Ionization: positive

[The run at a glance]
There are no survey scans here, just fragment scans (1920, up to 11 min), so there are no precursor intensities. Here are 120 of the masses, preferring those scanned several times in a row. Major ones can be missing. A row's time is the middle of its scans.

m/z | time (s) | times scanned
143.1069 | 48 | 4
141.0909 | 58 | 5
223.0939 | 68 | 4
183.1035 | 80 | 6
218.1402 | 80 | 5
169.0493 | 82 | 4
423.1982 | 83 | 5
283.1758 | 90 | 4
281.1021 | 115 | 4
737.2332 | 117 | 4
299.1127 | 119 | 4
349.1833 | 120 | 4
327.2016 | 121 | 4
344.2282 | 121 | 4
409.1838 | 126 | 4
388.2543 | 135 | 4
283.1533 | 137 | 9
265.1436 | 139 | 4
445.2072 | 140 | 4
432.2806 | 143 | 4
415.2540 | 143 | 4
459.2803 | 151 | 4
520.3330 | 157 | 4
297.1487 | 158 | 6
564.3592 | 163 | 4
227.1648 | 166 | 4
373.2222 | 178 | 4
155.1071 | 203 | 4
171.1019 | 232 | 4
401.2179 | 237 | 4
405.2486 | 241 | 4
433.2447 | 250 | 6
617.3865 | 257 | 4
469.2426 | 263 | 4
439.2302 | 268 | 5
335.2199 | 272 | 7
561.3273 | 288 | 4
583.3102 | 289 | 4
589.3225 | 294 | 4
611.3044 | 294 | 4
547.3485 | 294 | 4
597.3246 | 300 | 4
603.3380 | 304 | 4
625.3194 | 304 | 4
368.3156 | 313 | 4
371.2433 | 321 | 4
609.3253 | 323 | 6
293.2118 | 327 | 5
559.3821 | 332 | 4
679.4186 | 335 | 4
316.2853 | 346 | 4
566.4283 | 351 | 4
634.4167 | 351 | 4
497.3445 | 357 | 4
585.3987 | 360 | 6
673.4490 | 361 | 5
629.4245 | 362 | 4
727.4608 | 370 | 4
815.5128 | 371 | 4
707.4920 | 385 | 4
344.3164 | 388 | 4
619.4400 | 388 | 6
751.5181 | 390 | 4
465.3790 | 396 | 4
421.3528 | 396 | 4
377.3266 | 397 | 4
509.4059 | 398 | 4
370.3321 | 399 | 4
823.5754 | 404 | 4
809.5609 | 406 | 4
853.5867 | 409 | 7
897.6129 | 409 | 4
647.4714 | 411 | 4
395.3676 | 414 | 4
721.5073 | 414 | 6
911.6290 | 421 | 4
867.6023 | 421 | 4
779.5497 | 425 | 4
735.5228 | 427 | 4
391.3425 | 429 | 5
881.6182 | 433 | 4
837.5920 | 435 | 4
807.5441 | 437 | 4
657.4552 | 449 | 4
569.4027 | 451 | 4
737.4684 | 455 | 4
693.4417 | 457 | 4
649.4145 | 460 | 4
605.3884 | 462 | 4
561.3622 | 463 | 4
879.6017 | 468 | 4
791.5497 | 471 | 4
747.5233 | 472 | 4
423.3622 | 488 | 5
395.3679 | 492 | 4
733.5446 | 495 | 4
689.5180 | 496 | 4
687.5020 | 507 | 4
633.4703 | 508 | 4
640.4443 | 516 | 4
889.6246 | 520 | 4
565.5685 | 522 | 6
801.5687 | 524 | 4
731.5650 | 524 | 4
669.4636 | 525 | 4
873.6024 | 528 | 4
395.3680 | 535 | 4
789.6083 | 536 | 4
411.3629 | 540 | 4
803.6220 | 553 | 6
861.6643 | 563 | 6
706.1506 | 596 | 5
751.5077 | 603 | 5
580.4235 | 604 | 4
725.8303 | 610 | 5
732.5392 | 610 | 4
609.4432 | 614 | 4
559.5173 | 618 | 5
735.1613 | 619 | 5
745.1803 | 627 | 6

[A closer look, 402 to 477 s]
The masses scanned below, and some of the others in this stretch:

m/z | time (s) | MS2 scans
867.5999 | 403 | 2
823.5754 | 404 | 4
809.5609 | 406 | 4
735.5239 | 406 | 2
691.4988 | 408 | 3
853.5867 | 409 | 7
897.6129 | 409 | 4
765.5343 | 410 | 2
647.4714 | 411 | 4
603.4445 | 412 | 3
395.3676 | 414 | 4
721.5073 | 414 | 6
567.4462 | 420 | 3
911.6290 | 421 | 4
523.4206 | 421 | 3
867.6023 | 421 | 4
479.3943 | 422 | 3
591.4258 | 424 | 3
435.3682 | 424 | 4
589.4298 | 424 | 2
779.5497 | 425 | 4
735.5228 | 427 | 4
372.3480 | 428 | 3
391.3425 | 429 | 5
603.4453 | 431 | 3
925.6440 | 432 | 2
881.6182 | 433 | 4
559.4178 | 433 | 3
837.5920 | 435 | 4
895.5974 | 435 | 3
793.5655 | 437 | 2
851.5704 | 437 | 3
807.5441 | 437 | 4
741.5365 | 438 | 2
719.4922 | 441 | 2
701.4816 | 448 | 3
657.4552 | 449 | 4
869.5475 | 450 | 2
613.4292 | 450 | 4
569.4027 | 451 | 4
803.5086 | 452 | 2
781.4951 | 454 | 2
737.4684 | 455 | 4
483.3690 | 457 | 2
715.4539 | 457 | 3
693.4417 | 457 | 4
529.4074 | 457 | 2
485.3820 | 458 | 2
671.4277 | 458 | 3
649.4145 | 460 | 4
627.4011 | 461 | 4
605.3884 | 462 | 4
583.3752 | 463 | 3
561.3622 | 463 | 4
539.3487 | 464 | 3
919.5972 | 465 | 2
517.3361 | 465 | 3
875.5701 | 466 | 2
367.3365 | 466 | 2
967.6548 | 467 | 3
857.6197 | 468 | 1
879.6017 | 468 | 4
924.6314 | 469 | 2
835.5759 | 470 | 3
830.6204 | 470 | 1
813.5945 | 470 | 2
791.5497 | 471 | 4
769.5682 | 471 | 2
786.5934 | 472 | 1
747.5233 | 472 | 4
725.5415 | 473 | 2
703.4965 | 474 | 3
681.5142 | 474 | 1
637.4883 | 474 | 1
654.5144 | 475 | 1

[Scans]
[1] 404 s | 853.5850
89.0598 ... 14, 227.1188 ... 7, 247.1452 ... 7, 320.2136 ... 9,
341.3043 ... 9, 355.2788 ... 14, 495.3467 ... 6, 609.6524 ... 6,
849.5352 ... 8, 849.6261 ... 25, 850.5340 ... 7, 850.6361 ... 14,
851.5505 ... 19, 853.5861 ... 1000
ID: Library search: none. Formula: undetermined. Low-mass fragments fit 89.0598 C4H9O2+. Possible markers: 89.0598 (polyethylene glycol unit).

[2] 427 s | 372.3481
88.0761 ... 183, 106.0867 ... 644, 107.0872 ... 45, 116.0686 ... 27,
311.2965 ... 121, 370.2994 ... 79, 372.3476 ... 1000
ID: [M+H]+ of C22H45NO3; probably N,N-bis(2-hydroxyethyl)octadecanamide, CCCCCCCCCCCCCCCCCC(=O)N(CCO)CCO or a near isomer. Confidence 0.75. Class: Fatty Acyls.
Assigned peaks:
  372.3476: C22H46NO3+ precursor
  311.2965: C20H39O2+ (loss of C2H7NO)
  106.0867: C4H12NO2+
  88.0761: C4H10NO+

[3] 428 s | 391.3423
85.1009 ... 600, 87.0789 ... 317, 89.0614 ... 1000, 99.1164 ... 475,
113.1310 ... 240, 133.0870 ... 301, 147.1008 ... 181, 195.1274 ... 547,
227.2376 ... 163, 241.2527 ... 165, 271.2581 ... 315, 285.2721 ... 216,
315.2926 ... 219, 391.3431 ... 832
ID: Likely formula C22H46O5 ([M+H]+, ion C22H47O5+).

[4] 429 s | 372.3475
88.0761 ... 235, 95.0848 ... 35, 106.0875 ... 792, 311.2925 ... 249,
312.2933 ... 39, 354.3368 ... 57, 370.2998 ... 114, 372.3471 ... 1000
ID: The ion is C22H46NO3+. A better scan would help confirm this.

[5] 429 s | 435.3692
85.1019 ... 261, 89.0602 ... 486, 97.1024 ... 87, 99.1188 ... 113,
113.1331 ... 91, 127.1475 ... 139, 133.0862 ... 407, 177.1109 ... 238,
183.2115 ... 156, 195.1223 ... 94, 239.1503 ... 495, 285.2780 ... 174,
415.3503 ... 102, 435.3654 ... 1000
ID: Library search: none. Candidate ion formulas, none certain: C24H51O6+, score 0.64. Top candidate: [M+H]+ of C24H50O6. Assuming C24H51O6+: assigned product ions: 285.2780 C18H37O2+, 239.1503 C10H23O6+, 195.1223 C8H19O5+, 183.2115 C13H27+, 127.1475 C9H19+, 113.1331 C8H17+, 85.1019 C6H13+.

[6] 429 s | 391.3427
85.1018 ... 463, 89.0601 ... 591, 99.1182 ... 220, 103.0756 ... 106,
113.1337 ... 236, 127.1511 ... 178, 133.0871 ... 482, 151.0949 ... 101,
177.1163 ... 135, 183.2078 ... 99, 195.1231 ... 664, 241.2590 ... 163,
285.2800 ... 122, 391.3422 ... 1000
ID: Likely formula C22H46O5 ([M+H]+, ion C22H47O5+). A better scan would help confirm this. Confidence 0.76.
Assigned peaks:
  391.3422: C22H47O5+ precursor
  285.2800: C18H37O2+ (loss of C4H10O3)
  195.1231: C8H19O5+ (loss of C14H28)
  103.0756: C5H11O2+
  85.1018: C6H13+
Candidates for C22H46O5 [M+H]+, with the chance of each:
  2-[2-[2-(2-tetradecoxyethoxy)ethoxy]ethoxy]ethanol, CCCCCCCCCCCCCCOCCOCCOCCOCCO 0.30
  1-[2-[2-[2-(2-hexoxyethoxy)ethoxy]ethoxy]ethoxy]octane, CCCCCCCCOCCOCCOCCOCCOCCCCCC 0.06
  2-[2-[2-(2-tetradecan-6-yloxyethoxy)ethoxy]ethoxy]ethanol, CCCCCCCCC(CCCCC)OCCOCCOCCOCCO 0.05
  1-[2-[2-[2-(2-heptoxyethoxy)ethoxy]ethoxy]ethoxy]heptane, CCCCCCCOCCOCCOCCOCCOCCCCCCC 0.04
  3-[2-[2-(2-tridecoxyethoxy)ethoxy]ethoxy]propan-1-ol, CCCCCCCCCCCCCOCCOCCOCCOCCCO 0.04
  other 0.51

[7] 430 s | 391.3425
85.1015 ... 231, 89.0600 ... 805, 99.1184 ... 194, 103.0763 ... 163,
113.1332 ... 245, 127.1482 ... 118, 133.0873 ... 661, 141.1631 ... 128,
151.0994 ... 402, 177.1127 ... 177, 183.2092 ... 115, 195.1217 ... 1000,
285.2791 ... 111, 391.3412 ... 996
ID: Ion formula probably C22H47O5+. A better scan would help confirm this.

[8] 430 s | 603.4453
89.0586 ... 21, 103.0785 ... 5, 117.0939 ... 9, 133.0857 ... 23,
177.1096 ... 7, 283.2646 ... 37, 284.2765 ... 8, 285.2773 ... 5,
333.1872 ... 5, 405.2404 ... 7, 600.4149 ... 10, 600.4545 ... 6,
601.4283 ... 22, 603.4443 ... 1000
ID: Ion formula probably C31H64NaO9+. Another ion of the same compound would help confirm this.

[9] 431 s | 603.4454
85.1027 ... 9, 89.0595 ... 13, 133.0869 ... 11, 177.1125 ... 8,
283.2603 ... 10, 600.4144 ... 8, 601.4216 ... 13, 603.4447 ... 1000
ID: Ion formula probably C31H64NaO9+. Another ion of the same compound would help confirm this.

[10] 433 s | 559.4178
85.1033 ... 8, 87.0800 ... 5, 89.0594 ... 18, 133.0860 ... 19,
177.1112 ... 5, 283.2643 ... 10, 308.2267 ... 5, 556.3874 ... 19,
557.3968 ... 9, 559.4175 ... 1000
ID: Likely formula C29H60O8 ([M+Na]+, ion C29H60NaO8+). A better scan would help confirm this. Confidence 0.71.
Assigned peaks:
  559.4175: C29H60NaO8+ precursor
  283.2643: C18H35O2+
  87.0800: C5H11O+
Candidates for C29H60O8 [M+Na]+, with the chance of each:
  CCCCCCCCCCCCCCCOCCOCCOCCOCCOCCOCCOCCO 0.08
  CCCCCCCCCCCCOCCOCCOCCOCCOCCCCCOCCOCCO 0.06
  other 0.86

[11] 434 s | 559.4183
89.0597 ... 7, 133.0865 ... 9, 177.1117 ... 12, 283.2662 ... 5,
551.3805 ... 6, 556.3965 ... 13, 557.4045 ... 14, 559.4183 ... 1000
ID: Ion formula probably C29H60NaO8+. A better scan would help confirm this.

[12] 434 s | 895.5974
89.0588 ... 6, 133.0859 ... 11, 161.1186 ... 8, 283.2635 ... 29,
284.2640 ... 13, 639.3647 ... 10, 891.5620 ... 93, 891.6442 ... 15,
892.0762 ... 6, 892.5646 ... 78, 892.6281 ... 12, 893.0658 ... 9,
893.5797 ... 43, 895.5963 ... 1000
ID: Ion formula probably C44H88NaO16+. Another ion of the same compound would help confirm this.

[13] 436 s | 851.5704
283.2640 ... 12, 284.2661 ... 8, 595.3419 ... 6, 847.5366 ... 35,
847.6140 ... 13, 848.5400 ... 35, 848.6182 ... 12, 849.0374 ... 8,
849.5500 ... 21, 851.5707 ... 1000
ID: Ion formula probably C42H84NaO15+. Another ion of the same compound would help confirm this.

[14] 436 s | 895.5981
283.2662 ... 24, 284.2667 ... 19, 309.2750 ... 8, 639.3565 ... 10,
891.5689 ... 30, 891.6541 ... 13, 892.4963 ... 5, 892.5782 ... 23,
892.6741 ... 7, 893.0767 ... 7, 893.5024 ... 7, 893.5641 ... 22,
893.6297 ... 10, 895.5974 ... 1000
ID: Ion formula probably C44H88NaO16+. Another ion of the same compound would help confirm this.

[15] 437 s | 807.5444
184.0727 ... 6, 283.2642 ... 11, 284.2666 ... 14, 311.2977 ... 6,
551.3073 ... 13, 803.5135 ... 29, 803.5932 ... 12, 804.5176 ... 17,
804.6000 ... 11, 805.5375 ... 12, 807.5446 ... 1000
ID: Ion formula probably C40H80NaO14+. Another ion of the same compound would help confirm this.

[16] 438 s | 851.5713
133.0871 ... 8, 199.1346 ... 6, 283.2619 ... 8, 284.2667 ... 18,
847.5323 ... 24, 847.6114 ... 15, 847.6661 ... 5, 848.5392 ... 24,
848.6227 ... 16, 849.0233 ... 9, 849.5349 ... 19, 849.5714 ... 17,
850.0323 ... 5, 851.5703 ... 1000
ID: Ion formula probably C42H84NaO15+. Another ion of the same compound would help confirm this.

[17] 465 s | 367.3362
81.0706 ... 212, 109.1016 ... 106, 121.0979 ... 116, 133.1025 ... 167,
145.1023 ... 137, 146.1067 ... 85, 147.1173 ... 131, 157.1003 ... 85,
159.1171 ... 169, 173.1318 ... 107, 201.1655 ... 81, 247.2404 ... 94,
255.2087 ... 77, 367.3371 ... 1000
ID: The ion is C27H43+.

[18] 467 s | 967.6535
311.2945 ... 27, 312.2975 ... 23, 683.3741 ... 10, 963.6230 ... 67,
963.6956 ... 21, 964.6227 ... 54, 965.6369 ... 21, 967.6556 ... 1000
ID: Ion formula probably C48H96NaO17+. Another ion of the same compound would help confirm this.

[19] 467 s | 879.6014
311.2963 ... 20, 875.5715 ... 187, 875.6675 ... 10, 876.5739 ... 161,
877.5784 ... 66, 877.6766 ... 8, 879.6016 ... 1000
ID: Ion formula probably C44H88NaO15+. Another ion of the same compound would help confirm this.

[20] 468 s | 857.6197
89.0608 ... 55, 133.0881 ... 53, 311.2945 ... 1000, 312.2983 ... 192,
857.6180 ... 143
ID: Ion formula probably C44H89O15+. Another ion of the same compound would help confirm this. Confidence 0.71.
Assigned peaks:
  857.6180: C44H89O15+ precursor
  311.2945: C20H39O2+
  89.0608: C4H9O2+

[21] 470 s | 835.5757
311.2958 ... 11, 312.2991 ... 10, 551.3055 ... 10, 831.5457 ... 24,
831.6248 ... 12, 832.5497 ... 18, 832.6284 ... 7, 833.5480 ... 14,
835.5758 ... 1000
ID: Ion formula probably C42H84NaO14+. Another ion of the same compound would help confirm this.

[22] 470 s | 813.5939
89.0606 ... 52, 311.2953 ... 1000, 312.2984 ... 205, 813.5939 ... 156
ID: [M+H]+ of C42H84O14; a weak lead is CCCCCCCCCCCCCCCCCC(=O)OCCOCCOCCOCCOCCOCCOCCOCCOCCOCCOCCOCCO or something close to it. Confidence 0.68. Class: Fatty Acyls.
Assigned peaks:
  813.5939: C42H85O14+ precursor
  311.2953: C20H39O2+
  89.0606: C4H9O2+

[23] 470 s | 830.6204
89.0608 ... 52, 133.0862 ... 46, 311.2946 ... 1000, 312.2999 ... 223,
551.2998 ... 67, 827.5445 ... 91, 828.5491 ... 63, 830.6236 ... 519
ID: Appears at about the same time as scan 22, and together they fit one molecule, C42H84O14, as [M+H]+ there and [M+NH4]+ here. [M+NH4]+ of C42H84O14; a weak lead is CCCCCCCCCCCCCCCCCC(=O)OCCOCCOCCOCCOCCOCCOCCOCCOCCOCCOCCOCCO or something close to it. A better scan would help confirm this. Confidence 0.62.
Assigned peaks:
  830.6236: C42H88NO14+ precursor
  311.2946: C20H39O2+
  133.0862: C6H13O3+
  89.0608: C4H9O2+

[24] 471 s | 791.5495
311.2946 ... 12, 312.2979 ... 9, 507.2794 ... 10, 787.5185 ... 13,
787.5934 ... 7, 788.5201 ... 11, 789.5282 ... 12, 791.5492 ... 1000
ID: Ion formula probably C40H80NaO13+.

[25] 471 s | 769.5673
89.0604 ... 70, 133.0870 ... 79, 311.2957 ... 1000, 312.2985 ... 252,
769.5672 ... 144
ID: The ion is C40H81O13+. A better scan would help confirm this. Confidence 0.91.
Assigned peaks:
  769.5672: C40H81O13+ precursor
  311.2957: C20H39O2+
  133.0870: C6H13O3+
  89.0604: C4H9O2+

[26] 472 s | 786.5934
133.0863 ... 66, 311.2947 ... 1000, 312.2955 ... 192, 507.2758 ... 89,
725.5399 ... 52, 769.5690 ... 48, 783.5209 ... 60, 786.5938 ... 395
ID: [M+NH4]+ of C40H80O13; a weak lead is CCCCCCCCCCCCCCCCCC(=O)OCCOCCOCCOCCOCCOCCOCCOCCOCCOCCOCCO or something close to it. Confidence 0.65.
Assigned peaks:
  786.5938: C40H84NO13+ precursor
  769.5690: C40H81O13+ (loss of NH3)
  725.5399: C38H77O12+ (loss of C2H7NO)
  311.2947: C20H39O2+
  133.0863: C6H13O3+

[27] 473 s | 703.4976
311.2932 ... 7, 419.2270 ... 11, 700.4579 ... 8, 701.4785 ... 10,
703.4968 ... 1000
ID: Ion formula probably C36H72NaO11+. A better scan would help confirm this.

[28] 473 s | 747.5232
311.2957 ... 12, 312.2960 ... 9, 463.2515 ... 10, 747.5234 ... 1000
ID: [M+Na]+ of C38H76O12; a weak lead is CCCCCCCCCCCCCCCCCC(=O)OCCOCCOCCOCCOCCOCCOCCOCCOCCOCCO or something close to it. Confidence 0.51.
Assigned peaks:
  747.5234: C38H76NaO12+ precursor
  463.2515: C20H40NaO10+
  311.2957: C20H39O2+

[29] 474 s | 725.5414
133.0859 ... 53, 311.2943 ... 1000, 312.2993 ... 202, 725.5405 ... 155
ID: Appears at about the same time as scan 28, and the two masses fit one molecule, C38H76O12, as [M+Na]+ there and [M+H]+ here. [M+H]+ of C38H76O12; a weak lead is CCCCCCCCCCCCCCCCCC(=O)OCCOCCOCCOCCOCCOCCOCCOCCOCCOCCO or something close to it. Confidence 0.58.
Assigned peaks:
  725.5405: C38H77O12+ precursor
  311.2943: C20H39O2+
  133.0859: C6H13O3+

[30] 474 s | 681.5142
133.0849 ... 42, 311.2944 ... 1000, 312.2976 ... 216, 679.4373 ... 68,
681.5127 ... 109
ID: [M+H]+ of C36H72O11; a weak lead is CCCCCCCCCCCCCCCCCC(=O)OCCOCCOCCOCCOCCOCCOCCOCCOCCO or something close to it. Confidence 0.67. Class: Fatty Acyls.
Assigned peaks:
  681.5127: C36H73O11+ precursor
  311.2944: C20H39O2+

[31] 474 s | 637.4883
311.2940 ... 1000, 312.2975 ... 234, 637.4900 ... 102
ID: [M+H]+ of C34H68O10; a weak lead is CCCCCCCCCCCCCCCCCC(=O)OCCOCCOCCOCCOCCOCCOCCOCCO or something close to it. Confidence 0.64. Class: Fatty Acyls.
Assigned peaks:
  637.4900: C34H69O10+ precursor
  311.2940: C20H39O2+

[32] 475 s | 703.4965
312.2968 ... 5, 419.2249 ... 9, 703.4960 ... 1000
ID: Comes out with scan 30, and together they fit one molecule, C36H72O11, as [M+H]+ there and [M+Na]+ here. The ion is then C36H72NaO11+.
Assigned peaks:
  703.4960: C36H72NaO11+ precursor
  419.2249: C18H36NaO9+
Candidates for C36H72O11 [M+Na]+, with the chance of each:
  CCCCCCCCCCCCCCCCCC(=O)OCCOCCOCCOCCOCCOCCOCCOCCOCCO 0.43
  other 0.57

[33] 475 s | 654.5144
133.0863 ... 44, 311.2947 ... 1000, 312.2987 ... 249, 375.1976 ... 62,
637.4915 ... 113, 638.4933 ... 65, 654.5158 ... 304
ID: Elutes with scan 31, and the two masses fit one molecule, C34H68O10, as [M+H]+ there and [M+NH4]+ here. [M+NH4]+ of C34H68O10; probably CCCCCCCCCCCCCCCCCC(=O)OCCOCCOCCOCCOCCOCCOCCOCCO or a near isomer. Confidence 0.72. Class: Fatty Acyls.
Assigned peaks:
  654.5158: C34H72NO10+ precursor
  637.4915: C34H69O10+ (loss of NH3)
  311.2947: C20H39O2+

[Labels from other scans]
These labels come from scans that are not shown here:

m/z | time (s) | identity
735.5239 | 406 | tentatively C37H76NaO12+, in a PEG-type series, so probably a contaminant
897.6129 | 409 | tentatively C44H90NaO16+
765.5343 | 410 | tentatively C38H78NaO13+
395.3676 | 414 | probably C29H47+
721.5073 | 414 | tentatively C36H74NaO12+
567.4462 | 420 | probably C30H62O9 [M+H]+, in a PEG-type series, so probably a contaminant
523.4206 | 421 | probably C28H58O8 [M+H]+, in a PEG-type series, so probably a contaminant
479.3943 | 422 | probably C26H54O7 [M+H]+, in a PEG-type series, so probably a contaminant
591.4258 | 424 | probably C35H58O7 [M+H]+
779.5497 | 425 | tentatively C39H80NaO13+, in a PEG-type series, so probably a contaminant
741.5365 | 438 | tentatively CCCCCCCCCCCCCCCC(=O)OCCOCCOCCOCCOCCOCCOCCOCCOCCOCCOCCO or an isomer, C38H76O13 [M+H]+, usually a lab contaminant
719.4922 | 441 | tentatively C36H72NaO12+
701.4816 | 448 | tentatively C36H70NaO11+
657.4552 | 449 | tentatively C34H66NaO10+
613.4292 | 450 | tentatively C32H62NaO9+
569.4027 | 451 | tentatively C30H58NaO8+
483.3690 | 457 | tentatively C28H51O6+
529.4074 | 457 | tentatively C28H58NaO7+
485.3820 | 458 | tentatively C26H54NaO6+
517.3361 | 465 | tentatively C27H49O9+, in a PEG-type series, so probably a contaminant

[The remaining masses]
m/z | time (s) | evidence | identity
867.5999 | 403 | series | probably a PEG-type polymer or detergent, in a series with steps of C2H4O
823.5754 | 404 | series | probably a PEG-type polymer or detergent, in a series with steps of C2H4O
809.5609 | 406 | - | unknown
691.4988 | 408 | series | probably a PEG-type polymer or detergent, in a series with steps of C2H4O
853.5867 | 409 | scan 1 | unknown
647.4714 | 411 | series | probably a PEG-type polymer or detergent, in a series with steps of C2H4O
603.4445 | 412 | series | probably a PEG-type polymer or detergent, in a series with steps of C2H4O
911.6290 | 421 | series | probably a PEG-type polymer or detergent, in a series with steps of C2H4O
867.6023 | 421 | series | probably a PEG-type polymer or detergent, in a series with steps of C2H4O
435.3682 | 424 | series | probably a PEG-type polymer or detergent, in a series with steps of C2H4O
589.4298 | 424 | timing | probably [M+Na]+ of the molecule that gives 567.4462 (C30H62O9), in a PEG-type series, so probably a contaminant
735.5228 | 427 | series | probably a PEG-type polymer or detergent, in a series with steps of C2H4O
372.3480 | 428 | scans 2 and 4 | likely N,N-bis(2-hydroxyethyl)octadecanamide or an isomer, C22H45NO3 [M+H]+, usually a lab contaminant
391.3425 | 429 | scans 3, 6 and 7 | probably C22H46O5 [M+H]+, in a PEG-type series, so probably a contaminant
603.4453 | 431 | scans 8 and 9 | tentatively C31H64NaO9+, in a PEG-type series, so probably a contaminant
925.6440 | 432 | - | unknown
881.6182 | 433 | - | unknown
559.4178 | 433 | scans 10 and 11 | probably C29H60O8 [M+Na]+, in a PEG-type series, so probably a contaminant
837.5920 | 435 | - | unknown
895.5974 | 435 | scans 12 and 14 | tentatively C44H88NaO16+
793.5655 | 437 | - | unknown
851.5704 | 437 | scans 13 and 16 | tentatively C42H84NaO15+
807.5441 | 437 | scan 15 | tentatively C40H80NaO14+
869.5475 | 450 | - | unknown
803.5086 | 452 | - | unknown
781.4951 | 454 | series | probably a PEG-type polymer or detergent, in a series with steps of C2H4O
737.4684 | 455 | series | probably a PEG-type polymer or detergent, in a series with steps of C2H4O
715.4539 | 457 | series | probably a PEG-type polymer or detergent, in a series with steps of C2H4O
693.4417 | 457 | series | probably a PEG-type polymer or detergent, in a series with steps of C2H4O
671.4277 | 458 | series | probably a PEG-type polymer or detergent, in a series with steps of C2H4O
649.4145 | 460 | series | probably a PEG-type polymer or detergent, in a series with steps of C2H4O
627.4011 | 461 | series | probably a PEG-type polymer or detergent, in a series with steps of C2H4O
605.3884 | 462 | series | probably a PEG-type polymer or detergent, in a series with steps of C2H4O
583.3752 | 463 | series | probably a PEG-type polymer or detergent, in a series with steps of C2H4O
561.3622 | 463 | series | probably a PEG-type polymer or detergent, in a series with steps of C2H4O
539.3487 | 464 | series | probably a PEG-type polymer or detergent, in a series with steps of C2H4O
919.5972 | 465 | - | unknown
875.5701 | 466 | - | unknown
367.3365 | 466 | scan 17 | probably C27H43+
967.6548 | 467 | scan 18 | tentatively C48H96NaO17+
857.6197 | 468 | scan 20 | tentatively C44H89O15+
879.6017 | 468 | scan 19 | tentatively C44H88NaO15+
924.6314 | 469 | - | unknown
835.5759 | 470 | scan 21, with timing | probably [M+Na]+ of the molecule that gives 813.5945 (C42H84O14), usually a lab contaminant
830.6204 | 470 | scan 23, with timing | probably [M+NH4]+ of the molecule that gives 813.5945 (C42H84O14), usually a lab contaminant
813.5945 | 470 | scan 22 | tentatively CCCCCCCCCCCCCCCCCC(=O)OCCOCCOCCOCCOCCOCCOCCOCCOCCOCCOCCOCCO or an isomer, C42H84O14 [M+H]+, usually a lab contaminant
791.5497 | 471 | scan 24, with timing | probably [M+Na]+ of the molecule that gives 786.5934 (C40H80O13), usually a lab contaminant
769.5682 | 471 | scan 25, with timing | probably [M+H]+ of the molecule that gives 786.5934 (C40H80O13), usually a lab contaminant
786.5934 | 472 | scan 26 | tentatively CCCCCCCCCCCCCCCCCC(=O)OCCOCCOCCOCCOCCOCCOCCOCCOCCOCCOCCO or an isomer, C40H80O13 [M+NH4]+, usually a lab contaminant
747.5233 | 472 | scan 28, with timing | probably [M+Na]+ of the molecule that gives 725.5415 (C38H76O12), usually a lab contaminant
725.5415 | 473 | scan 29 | tentatively CCCCCCCCCCCCCCCCCC(=O)OCCOCCOCCOCCOCCOCCOCCOCCOCCOCCO or an isomer, C38H76O12 [M+H]+, usually a lab contaminant
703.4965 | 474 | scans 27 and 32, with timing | probably [M+Na]+ of the molecule that gives 681.5142 (C36H72O11), usually a lab contaminant
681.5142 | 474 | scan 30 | tentatively CCCCCCCCCCCCCCCCCC(=O)OCCOCCOCCOCCOCCOCCOCCOCCOCCO or an isomer, C36H72O11 [M+H]+, usually a lab contaminant
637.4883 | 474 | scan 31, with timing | probably [M+H]+ of the molecule that gives 654.5144 (C34H68O10), usually a lab contaminant
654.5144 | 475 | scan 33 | likely CCCCCCCCCCCCCCCCCC(=O)OCCOCCOCCOCCOCCOCCOCCOCCO or an isomer, C34H68O10 [M+NH4]+, usually a lab contaminant

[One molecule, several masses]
- At 420 s, 2 masses probably come from one molecule, C30H62O9, in a PEG-type series, so probably a contaminant: 567.4462 [M+H]+ and 589.4298 [M+Na]+.
- At 470 s, 3 masses probably come from one molecule, tentatively CCCCCCCCCCCCCCCCCC(=O)OCCOCCOCCOCCOCCOCCOCCOCCOCCOCCOCCOCCO or an isomer (C42H84O14), usually a lab contaminant: 813.5945 [M+H]+, 835.5759 [M+Na]+ and 830.6204 [M+NH4]+.
- At 472 s, 3 masses probably come from one molecule, tentatively CCCCCCCCCCCCCCCCCC(=O)OCCOCCOCCOCCOCCOCCOCCOCCOCCOCCOCCO or an isomer (C40H80O13), usually a lab contaminant: 786.5934 [M+NH4]+, 769.5682 [M+H]+ and 791.5497 [M+Na]+.
- At 473 s, 2 masses probably come from one molecule, tentatively CCCCCCCCCCCCCCCCCC(=O)OCCOCCOCCOCCOCCOCCOCCOCCOCCOCCO or an isomer (C38H76O12), usually a lab contaminant: 725.5415 [M+H]+ and 747.5233 [M+Na]+.
- At 474 s, 2 masses probably come from one molecule, tentatively CCCCCCCCCCCCCCCCCC(=O)OCCOCCOCCOCCOCCOCCOCCOCCOCCO or an isomer (C36H72O11), usually a lab contaminant: 681.5142 [M+H]+ and 703.4965 [M+Na]+.
- At 475 s, 2 masses probably come from one molecule, likely CCCCCCCCCCCCCCCCCC(=O)OCCOCCOCCOCCOCCOCCOCCOCCO or an isomer (C34H68O10), usually a lab contaminant: 654.5144 [M+NH4]+ and 637.4883 [M+H]+.